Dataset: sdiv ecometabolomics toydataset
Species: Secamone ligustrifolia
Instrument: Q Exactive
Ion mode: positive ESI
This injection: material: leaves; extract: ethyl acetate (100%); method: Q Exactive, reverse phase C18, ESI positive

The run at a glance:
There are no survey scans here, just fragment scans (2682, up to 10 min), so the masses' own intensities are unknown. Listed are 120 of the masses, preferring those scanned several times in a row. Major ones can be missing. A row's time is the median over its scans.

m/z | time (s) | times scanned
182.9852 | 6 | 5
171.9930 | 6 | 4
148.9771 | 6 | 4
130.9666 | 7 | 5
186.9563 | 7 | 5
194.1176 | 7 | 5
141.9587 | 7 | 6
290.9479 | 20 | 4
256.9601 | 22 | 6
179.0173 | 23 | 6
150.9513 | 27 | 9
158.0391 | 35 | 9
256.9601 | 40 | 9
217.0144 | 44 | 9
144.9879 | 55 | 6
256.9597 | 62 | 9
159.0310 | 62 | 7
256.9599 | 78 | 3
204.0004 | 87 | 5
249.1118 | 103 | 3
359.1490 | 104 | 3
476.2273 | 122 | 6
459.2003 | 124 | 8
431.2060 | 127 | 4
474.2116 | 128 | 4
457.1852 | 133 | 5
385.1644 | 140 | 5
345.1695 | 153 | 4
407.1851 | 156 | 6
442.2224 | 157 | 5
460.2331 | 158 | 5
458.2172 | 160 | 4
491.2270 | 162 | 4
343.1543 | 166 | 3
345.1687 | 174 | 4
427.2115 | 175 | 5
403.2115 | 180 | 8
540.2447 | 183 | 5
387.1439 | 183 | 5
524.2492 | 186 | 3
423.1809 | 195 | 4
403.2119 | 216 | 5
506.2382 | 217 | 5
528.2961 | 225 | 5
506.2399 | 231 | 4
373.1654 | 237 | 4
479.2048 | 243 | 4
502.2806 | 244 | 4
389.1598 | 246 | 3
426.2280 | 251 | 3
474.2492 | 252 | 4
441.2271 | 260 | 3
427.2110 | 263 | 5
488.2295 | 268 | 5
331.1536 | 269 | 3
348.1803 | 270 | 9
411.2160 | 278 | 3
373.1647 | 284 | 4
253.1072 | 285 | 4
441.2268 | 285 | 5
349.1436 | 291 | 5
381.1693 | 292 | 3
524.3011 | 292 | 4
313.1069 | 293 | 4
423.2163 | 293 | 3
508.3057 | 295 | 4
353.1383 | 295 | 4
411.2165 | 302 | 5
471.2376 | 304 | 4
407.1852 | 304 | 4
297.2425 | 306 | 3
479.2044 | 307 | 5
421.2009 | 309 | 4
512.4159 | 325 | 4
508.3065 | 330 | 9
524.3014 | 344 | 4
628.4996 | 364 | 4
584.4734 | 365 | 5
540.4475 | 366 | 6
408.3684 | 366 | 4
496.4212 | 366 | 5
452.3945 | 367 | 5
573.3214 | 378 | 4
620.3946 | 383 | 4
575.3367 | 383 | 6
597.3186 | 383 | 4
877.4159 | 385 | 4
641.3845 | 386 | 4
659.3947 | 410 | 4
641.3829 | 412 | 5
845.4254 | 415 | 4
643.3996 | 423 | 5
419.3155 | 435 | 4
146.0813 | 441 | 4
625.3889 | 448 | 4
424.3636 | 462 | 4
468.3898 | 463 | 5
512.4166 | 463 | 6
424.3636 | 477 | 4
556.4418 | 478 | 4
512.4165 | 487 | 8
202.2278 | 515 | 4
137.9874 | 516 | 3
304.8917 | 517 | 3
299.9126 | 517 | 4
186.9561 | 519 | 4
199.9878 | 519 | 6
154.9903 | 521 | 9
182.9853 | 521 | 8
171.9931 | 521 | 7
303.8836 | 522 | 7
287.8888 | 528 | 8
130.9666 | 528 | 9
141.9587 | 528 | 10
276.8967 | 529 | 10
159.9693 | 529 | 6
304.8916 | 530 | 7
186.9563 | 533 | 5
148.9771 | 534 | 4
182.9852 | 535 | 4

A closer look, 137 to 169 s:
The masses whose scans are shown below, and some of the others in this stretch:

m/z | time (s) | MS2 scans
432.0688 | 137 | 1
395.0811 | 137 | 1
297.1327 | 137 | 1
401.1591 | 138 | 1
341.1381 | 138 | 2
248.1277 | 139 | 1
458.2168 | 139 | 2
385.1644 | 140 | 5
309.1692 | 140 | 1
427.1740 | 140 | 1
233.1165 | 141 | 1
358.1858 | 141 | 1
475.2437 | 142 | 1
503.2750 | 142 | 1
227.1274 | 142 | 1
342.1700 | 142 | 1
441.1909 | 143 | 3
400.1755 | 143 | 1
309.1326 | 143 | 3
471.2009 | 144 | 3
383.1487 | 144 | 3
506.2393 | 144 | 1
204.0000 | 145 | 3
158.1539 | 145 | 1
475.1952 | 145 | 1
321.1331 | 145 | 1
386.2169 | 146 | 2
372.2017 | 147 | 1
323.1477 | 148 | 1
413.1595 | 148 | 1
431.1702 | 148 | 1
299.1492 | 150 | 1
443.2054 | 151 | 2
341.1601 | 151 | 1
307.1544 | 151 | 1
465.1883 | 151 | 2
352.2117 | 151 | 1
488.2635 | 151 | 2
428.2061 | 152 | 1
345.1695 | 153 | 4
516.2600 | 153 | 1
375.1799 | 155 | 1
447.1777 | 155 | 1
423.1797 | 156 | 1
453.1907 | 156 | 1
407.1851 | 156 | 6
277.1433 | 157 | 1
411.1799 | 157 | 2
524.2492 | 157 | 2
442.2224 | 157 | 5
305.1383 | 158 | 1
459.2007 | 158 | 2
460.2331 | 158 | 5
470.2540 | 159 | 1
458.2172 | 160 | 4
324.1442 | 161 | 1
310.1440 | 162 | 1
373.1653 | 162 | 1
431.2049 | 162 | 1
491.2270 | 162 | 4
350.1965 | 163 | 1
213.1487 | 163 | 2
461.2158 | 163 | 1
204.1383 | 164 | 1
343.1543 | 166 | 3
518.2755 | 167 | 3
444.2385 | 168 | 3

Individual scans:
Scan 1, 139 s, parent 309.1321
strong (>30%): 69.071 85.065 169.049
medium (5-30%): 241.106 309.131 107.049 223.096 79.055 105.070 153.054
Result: Ion formula probably C16H21O6+. Estimated probability 0.82.
Annotated peaks:
69.071: C5H9+
79.055: C6H7+
85.065: C5H9O+
105.070: C8H9+
107.049: C7H7O+
153.054: C8H9O3+
169.049: C8H9O4+
309.131: precursor

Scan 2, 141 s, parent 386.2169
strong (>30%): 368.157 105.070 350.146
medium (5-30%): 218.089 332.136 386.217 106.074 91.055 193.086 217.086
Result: Low-mass fragments fit 105.070 C8H9+, 91.055 C7H7+.

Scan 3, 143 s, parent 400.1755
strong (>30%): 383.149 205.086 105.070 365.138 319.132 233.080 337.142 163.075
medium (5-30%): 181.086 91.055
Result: Ion formula probably C22H26NO6+. Estimated probability 0.52.
Annotated peaks:
91.055: C7H7+
105.070: C8H9+
163.075: C10H11O2+
181.086: C10H13O3+
205.086: C12H13O3+
365.138: C22H21O5+
383.149: C22H23O6+

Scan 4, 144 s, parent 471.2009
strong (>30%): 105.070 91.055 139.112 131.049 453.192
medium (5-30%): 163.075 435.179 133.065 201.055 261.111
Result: Ion formula probably C26H31O8+. Estimated probability 0.88.
Annotated peaks:
91.055: C7H7+
105.070: C8H9+
131.049: C9H7O+
133.065: C9H9O+
139.112: C9H15O+
163.075: C10H11O2+
201.055: C12H9O3+
453.192: C26H29O7+

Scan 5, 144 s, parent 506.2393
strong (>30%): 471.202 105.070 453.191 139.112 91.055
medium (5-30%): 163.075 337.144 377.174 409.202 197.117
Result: Likely formula C26H32O9 ([M+NH4]+, ion C26H36NO9+). Estimated probability 0.99.
Annotated peaks:
91.055: C7H7+
105.070: C8H9+
139.112: C9H15O+
163.075: C10H11O2+
197.117: C11H17O3+
409.202: C25H29O5+
453.191: C26H29O7+
471.202: C26H31O8+

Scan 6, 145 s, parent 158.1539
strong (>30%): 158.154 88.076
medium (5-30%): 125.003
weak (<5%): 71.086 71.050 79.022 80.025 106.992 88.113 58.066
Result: Likely formula C9H19NO ([M+H]+, ion C9H20NO+). Estimated probability 0.94.
Annotated peaks:
58.066: C3H8N+
71.050: C4H7O+
71.086: C5H11+
88.076: C4H10NO+
88.113: C5H14N+
158.154: precursor

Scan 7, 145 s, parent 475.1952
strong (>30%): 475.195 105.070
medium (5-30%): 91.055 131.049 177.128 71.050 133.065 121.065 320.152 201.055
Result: Low-mass fragments fit 105.070 C8H9+, 91.055 C7H7+.

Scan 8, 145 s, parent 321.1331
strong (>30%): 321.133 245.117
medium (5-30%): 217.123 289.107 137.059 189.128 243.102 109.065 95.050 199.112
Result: Likely formula C17H20O6 ([M+H]+, ion C17H21O6+). Estimated probability 0.83.
Annotated peaks:
95.050: C6H7O+
109.065: C7H9O+
137.059: C8H9O2+
189.128: C13H17O+
199.112: C14H15O+
217.123: C14H17O2+
243.102: C15H15O3+
289.107: C16H17O5+
321.133: precursor
Possible structures for C17H20O6 [M+H]+ (probability):
Oidiolactone A, COC1OC(=O)C=C2C3(C)CCCC4(C)C(=O)OC(C43)C3OC213: 15%
Oidiolactone I, COC(=O)C=C1C2(C)CCCC3(C)C(=O)OC(C32)C2OC12C=O: 10%
COC(=O)OC1CC(C)=C2C(=O)C=C(C)C2C2OC(=O)C(C)C12: 4%
COC1(C)C(=O)C(Oc2cc(C)cc(O)c2C)=C(C)C(=O)C1O: 4%
something else: 67%

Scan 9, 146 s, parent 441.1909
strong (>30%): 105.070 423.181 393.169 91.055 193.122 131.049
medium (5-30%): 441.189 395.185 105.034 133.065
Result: Ion formula C25H29O7+; adduct and structure open. Estimated probability 0.93.
Annotated peaks:
91.055: C7H7+
105.034: C7H5O+
105.070: C8H9+
131.049: C9H7O+
133.065: C9H9O+
193.122: C12H17O2+
423.181: C25H27O6+
441.189: precursor

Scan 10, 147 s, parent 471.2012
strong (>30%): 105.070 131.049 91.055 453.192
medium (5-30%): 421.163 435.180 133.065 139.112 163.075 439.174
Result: Ion formula C26H31O8+; adduct and structure open. Estimated probability 1.00.
Annotated peaks:
91.055: C7H7+
105.070: C8H9+
131.049: C9H7O+
133.065: C9H9O+
139.112: C9H15O+
163.075: C10H11O2+
453.192: C26H29O7+

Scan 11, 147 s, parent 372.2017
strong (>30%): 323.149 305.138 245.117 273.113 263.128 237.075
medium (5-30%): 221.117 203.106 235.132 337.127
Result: Likely formula C18H26O7 ([M+NH4]+, ion C18H30NO7+).

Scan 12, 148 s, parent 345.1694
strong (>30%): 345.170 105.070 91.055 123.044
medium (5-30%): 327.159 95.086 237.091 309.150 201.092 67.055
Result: Ion formula C20H25O5+; adduct and structure open. Estimated probability 1.00.
Annotated peaks:
67.055: C5H7+
91.055: C7H7+
95.086: C7H11+
105.070: C8H9+
123.044: C7H7O2+
201.092: C13H13O2+
309.150: C20H21O3+
345.170: precursor

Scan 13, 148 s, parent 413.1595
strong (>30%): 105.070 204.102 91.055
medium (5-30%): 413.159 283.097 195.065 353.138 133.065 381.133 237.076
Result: Ion formula probably C23H25O7+. Estimated probability 0.78.
Annotated peaks:
91.055: C7H7+
105.070: C8H9+
133.065: C9H9O+
195.065: C10H11O4+
237.076: C12H13O5+
283.097: C17H15O4+
381.133: C22H21O6+
413.159: precursor

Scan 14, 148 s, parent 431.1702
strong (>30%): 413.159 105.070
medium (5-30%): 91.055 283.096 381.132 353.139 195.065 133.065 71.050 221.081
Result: Ion formula probably C23H27O8+.

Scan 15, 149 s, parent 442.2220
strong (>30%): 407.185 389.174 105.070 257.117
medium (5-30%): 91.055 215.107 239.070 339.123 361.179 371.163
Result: Ion formula probably C25H32NO6+.

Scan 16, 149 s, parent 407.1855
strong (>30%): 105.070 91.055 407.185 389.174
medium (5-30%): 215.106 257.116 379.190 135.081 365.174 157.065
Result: Ion formula C25H27O5+; adduct and structure open. Estimated probability 0.99.
Annotated peaks:
91.055: C7H7+
105.070: C8H9+
135.081: C9H11O+
157.065: C11H9O+
407.185: precursor

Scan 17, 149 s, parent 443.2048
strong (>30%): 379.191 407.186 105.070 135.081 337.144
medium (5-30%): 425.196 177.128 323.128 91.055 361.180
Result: Likely formula C25H30O7 ([M+H]+, ion C25H31O7+). Estimated probability 0.86.
Annotated peaks:
91.055: C7H7+
105.070: C8H9+
135.081: C9H11O+
177.128: C12H17O+
323.128: C20H19O4+
337.144: C21H21O4+
361.180: C24H25O3+
379.191: C24H27O4+
407.186: C25H27O5+
425.196: C25H29O6+

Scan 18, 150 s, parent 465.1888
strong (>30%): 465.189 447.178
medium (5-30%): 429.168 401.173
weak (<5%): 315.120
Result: Appears at about the same time as scan 17, and together they fit one molecule, C25H30O7, as [M+H]+ there and [M+Na]+ here. From this scan alone: Candidate ion formulas, none certain: C25H30NaO7+ 0.48; C22H34KO8+ 0.20.

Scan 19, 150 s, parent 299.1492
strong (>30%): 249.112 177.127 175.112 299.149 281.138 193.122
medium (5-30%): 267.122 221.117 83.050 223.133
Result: Likely formula C15H22O6 ([M+H]+, ion C15H23O6+).

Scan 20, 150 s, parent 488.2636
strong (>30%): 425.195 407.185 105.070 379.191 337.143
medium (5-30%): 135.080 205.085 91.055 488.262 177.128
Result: Low-mass fragments fit 105.070 C8H9+, 91.055 C7H7+.

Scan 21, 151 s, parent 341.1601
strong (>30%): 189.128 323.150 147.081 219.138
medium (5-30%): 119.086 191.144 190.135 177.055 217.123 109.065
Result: Likely formula C17H24O7 ([M+H]+, ion C17H25O7+). Estimated probability 0.91.
Annotated peaks:
109.065: C7H9O+
119.086: C9H11+
147.081: C10H11O+
177.055: C10H9O3+
189.128: C13H17O+
190.135: C13H18O+•
191.144: C13H19O+
217.123: C14H17O2+
219.138: C14H19O2+
323.150: C17H23O6+

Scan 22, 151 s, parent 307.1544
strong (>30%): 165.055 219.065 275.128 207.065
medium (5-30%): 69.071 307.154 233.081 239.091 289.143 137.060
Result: Ion formula C17H23O5+; adduct and structure open. Estimated probability 0.99.
Annotated peaks:
69.071: C5H9+
137.060: C8H9O2+
165.055: C9H9O3+
207.065: C11H11O4+
219.065: C12H11O4+
233.081: C13H13O4+
289.143: C17H21O4+
307.154: precursor

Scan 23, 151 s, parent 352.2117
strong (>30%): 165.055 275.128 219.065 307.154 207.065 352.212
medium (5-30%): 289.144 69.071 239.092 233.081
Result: Ion formula probably C19H30NO5+. Estimated probability 0.66.
Annotated peaks:
69.071: C5H9+
165.055: C9H9O3+
239.092: C12H15O5+
275.128: C16H19O4+
289.144: C17H21O4+
307.154: C17H23O5+
352.212: precursor

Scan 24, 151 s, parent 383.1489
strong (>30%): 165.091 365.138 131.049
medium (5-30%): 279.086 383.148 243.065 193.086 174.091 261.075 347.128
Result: Likely formula C22H22O6 ([M+H]+, ion C22H23O6+). Estimated probability 0.87.
Annotated peaks:
131.049: C9H7O+
165.091: C10H13O2+
193.086: C11H13O3+
279.086: C14H15O6+
347.128: C22H19O4+
383.148: precursor

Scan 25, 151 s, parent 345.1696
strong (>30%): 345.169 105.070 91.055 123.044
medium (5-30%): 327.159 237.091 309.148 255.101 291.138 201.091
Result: Ion formula C20H25O5+; adduct and structure open. Estimated probability 1.00.
Annotated peaks:
91.055: C7H7+
105.070: C8H9+
123.044: C7H7O2+
201.091: C13H13O2+
327.159: C20H23O4+
345.169: precursor

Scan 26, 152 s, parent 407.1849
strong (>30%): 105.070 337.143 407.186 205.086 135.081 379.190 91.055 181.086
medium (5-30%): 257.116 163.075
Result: Ion formula C25H27O5+; adduct and structure open. Another ion of the same compound would help confirm this. Estimated probability 0.97.
Annotated peaks:
91.055: C7H7+
105.070: C8H9+
135.081: C9H11O+
163.075: C10H11O2+
181.086: C10H13O3+
379.190: C24H27O4+
407.186: precursor

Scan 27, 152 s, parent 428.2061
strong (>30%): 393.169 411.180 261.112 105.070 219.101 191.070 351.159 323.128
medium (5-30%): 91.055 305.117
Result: Ion formula probably C24H30NO6+. Another ion of the same compound would help confirm this.

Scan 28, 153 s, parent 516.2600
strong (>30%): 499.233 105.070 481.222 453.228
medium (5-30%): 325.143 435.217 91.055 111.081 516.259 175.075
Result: Ion formula probably C28H38NO8+. Estimated probability 0.54.
Annotated peaks:
91.055: C7H7+
105.070: C8H9+
111.081: C7H11O+
175.075: C11H11O2+
325.143: C20H21O4+
435.217: C27H31O5+
453.228: C27H33O6+
481.222: C28H33O7+
516.259: precursor

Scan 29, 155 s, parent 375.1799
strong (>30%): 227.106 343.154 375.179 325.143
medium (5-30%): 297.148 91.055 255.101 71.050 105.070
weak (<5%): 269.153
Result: Low-mass fragments fit 105.070 C8H9+, 91.055 C7H7+, 71.050 C4H7O+.

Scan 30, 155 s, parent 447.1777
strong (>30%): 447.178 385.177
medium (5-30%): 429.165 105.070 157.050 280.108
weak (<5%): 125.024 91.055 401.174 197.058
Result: Ion formula C25H28NaO6+; adduct and structure open. Another ion of the same compound would help confirm this.

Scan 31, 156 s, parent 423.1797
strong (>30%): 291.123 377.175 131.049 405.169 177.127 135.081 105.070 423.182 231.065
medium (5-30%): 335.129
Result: Likely formula C25H26O6 ([M+H]+, ion C25H27O6+). Estimated probability 0.83.
Annotated peaks:
105.070: C8H9+
131.049: C9H7O+
135.081: C9H11O+
177.127: C12H17O+
335.129: C21H19O4+
377.175: C24H25O4+
423.182: precursor

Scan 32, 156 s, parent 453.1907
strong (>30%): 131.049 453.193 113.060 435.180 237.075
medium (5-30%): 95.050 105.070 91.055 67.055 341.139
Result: Ion formula probably C26H29O7+. Estimated probability 0.72.
Annotated peaks:
67.055: C5H7+
91.055: C7H7+
95.050: C6H7O+
105.070: C8H9+
113.060: C6H9O2+
131.049: C9H7O+
341.139: C20H21O5+
453.193: precursor

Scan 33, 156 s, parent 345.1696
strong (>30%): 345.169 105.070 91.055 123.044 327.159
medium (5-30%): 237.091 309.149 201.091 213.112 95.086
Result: Ion formula C20H25O5+; adduct and structure open. Estimated probability 1.00.
Annotated peaks:
91.055: C7H7+
95.086: C7H11+
105.070: C8H9+
123.044: C7H7O2+
201.091: C13H13O2+
309.149: C20H21O3+
345.169: precursor

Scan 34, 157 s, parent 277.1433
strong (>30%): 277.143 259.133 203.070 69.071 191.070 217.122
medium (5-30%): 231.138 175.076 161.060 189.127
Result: Ion formula C16H21O4+; adduct and structure open. Estimated probability 0.99.
Annotated peaks:
69.071: C5H9+
161.060: C10H9O2+
175.076: C11H11O2+
191.070: C11H11O3+
203.070: C12H11O3+
217.122: C14H17O2+
277.143: precursor

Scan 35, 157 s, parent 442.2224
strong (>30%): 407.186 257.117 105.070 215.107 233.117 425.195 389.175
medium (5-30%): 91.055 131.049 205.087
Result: Likely formula C25H28O6 ([M+NH4]+, ion C25H32NO6+). Estimated probability 0.93.
Annotated peaks:
91.055: C7H7+
105.070: C8H9+
131.049: C9H7O+
205.087: C12H13O3+
215.107: C14H15O2+
257.117: C16H17O3+
389.175: C25H25O4+
407.186: C25H27O5+

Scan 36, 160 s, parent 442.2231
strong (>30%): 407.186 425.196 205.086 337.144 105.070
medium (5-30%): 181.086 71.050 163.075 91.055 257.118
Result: Likely formula C25H28O6 ([M+NH4]+, ion C25H32NO6+). Estimated probability 0.98.
Annotated peaks:
71.050: C4H7O+
91.055: C7H7+
105.070: C8H9+
163.075: C10H11O2+
181.086: C10H13O3+
205.086: C12H13O3+
257.118: C16H17O3+
337.144: C21H21O4+
407.186: C25H27O5+
425.196: C25H29O6+

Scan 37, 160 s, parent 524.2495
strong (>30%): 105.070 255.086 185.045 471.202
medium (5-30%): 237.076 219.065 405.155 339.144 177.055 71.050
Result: Likely formula C26H34O10 ([M+NH4]+, ion C26H38NO10+). Estimated probability 0.95.
Annotated peaks:
71.050: C4H7O+
105.070: C8H9+
177.055: C10H9O3+
185.045: C8H9O5+
255.086: C12H15O6+
339.144: C17H23O7+
405.155: C21H25O8+
471.202: C26H31O8+

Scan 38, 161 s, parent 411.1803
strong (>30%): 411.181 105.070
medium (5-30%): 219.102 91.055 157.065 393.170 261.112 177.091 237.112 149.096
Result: Likely formula C24H26O6 ([M+H]+, ion C24H27O6+). Estimated probability 0.88.
Annotated peaks:
91.055: C7H7+
105.070: C8H9+
149.096: C10H13O+
157.065: C11H9O+
177.091: C11H13O2+
219.102: C13H15O3+
237.112: C13H17O4+
393.170: C24H25O5+
411.181: precursor

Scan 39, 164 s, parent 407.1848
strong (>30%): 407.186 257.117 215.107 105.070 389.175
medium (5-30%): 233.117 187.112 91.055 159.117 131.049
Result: Elutes with scan 35, and together they fit one molecule, C25H28O6, as [M+NH4]+ there and [M+H-H2O]+ here. The ion is then C25H27O5+.
Annotated peaks:
91.055: C7H7+
105.070: C8H9+
131.049: C9H7O+
159.117: C12H15+
187.112: C13H15O+
215.107: C14H15O2+
257.117: C16H17O3+
389.175: C25H25O4+
407.186: precursor

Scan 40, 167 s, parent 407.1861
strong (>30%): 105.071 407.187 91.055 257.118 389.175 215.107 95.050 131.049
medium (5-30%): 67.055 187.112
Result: Elutes with scan 35, and the two masses fit one molecule, C25H28O6, as [M+NH4]+ there and [M+H-H2O]+ here. That would make the ion C25H27O5+.
Annotated peaks:
67.055: C5H7+
91.055: C7H7+
95.050: C6H7O+
105.071: C8H9+
131.049: C9H7O+
187.112: C13H15O+
215.107: C14H15O2+
257.118: C16H17O3+
389.175: C25H25O4+
407.187: precursor

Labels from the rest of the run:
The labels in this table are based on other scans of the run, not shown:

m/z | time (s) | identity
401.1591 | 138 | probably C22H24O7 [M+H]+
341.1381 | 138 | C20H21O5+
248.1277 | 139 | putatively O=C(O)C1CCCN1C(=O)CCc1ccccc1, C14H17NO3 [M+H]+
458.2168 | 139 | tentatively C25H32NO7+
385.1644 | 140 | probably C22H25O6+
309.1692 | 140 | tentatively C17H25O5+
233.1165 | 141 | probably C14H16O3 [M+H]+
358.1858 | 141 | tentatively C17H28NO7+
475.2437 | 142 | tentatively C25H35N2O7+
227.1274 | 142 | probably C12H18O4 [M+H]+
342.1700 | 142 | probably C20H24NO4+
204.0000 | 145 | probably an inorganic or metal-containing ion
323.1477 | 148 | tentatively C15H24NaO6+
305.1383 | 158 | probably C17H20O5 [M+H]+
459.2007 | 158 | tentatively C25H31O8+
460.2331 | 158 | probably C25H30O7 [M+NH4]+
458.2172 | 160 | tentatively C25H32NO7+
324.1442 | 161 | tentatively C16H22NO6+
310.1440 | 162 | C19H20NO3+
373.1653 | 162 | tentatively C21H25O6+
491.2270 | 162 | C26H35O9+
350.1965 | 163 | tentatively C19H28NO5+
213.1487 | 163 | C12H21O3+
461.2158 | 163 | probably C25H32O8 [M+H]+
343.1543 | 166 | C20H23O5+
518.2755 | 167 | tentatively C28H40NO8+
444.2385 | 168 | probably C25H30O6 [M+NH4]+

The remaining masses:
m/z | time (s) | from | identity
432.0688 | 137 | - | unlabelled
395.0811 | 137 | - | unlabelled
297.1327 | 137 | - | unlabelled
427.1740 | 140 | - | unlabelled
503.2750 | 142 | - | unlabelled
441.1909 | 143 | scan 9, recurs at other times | C25H29O7+ (perhaps background, or a peak's tail)
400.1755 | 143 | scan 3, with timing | probably [M+NH4]+ of the molecule that gives 383.1487 (C22H22O6)
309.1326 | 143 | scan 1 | tentatively C16H21O6+
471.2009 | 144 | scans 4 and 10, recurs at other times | tentatively C26H31O8+ (perhaps background, or a peak's tail)
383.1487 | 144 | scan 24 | probably C22H22O6 [M+H]+
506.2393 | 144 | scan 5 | probably C26H32O9 [M+NH4]+
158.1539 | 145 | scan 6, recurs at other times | probably C9H19NO [M+H]+ (perhaps background, or a peak's tail)
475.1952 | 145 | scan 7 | unlabelled
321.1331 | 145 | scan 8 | probably C17H20O6 [M+H]+
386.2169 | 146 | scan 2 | unlabelled
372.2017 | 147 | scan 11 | probably C18H26O7 [M+NH4]+
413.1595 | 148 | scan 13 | tentatively C23H25O7+
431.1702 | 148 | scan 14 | tentatively C23H27O8+
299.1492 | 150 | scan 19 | probably C15H22O6 [M+H]+
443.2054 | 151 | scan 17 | probably C25H30O7 [M+H]+
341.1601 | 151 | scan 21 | probably C17H24O7 [M+H]+
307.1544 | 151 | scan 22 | C17H23O5+
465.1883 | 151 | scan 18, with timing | probably [M+Na]+ of the molecule that gives 443.2054 (C25H30O7)
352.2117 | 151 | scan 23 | tentatively C19H30NO5+
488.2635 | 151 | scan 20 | unlabelled
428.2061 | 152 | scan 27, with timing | probably [M+NH4]+ of the molecule that gives 411.1799 (C24H26O6)
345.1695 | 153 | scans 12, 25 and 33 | C20H25O5+
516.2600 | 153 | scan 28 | tentatively C28H38NO8+
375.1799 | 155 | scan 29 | unlabelled
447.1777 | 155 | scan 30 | probably C25H28NaO6+
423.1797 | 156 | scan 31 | probably C25H26O6 [M+H]+
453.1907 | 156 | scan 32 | tentatively C26H29O7+
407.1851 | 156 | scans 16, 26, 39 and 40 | C25H27O5+
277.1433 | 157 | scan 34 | C16H21O4+
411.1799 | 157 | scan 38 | probably C24H26O6 [M+H]+
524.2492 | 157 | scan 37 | probably C26H34O10 [M+NH4]+
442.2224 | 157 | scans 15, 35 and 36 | probably C25H28O6 [M+NH4]+
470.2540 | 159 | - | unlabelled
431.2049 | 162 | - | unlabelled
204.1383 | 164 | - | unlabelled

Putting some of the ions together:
- At 144 s, 2 masses probably come from one molecule, C22H22O6: 383.1487 [M+H]+ and 400.1755 [M+NH4]+.
- At 151 s, 2 masses probably come from one molecule, C25H30O7: 443.2054 [M+H]+ and 465.1883 [M+Na]+.
- At 157 s, 2 masses probably come from one molecule, C24H26O6: 411.1799 [M+H]+ and 428.2061 [M+NH4]+.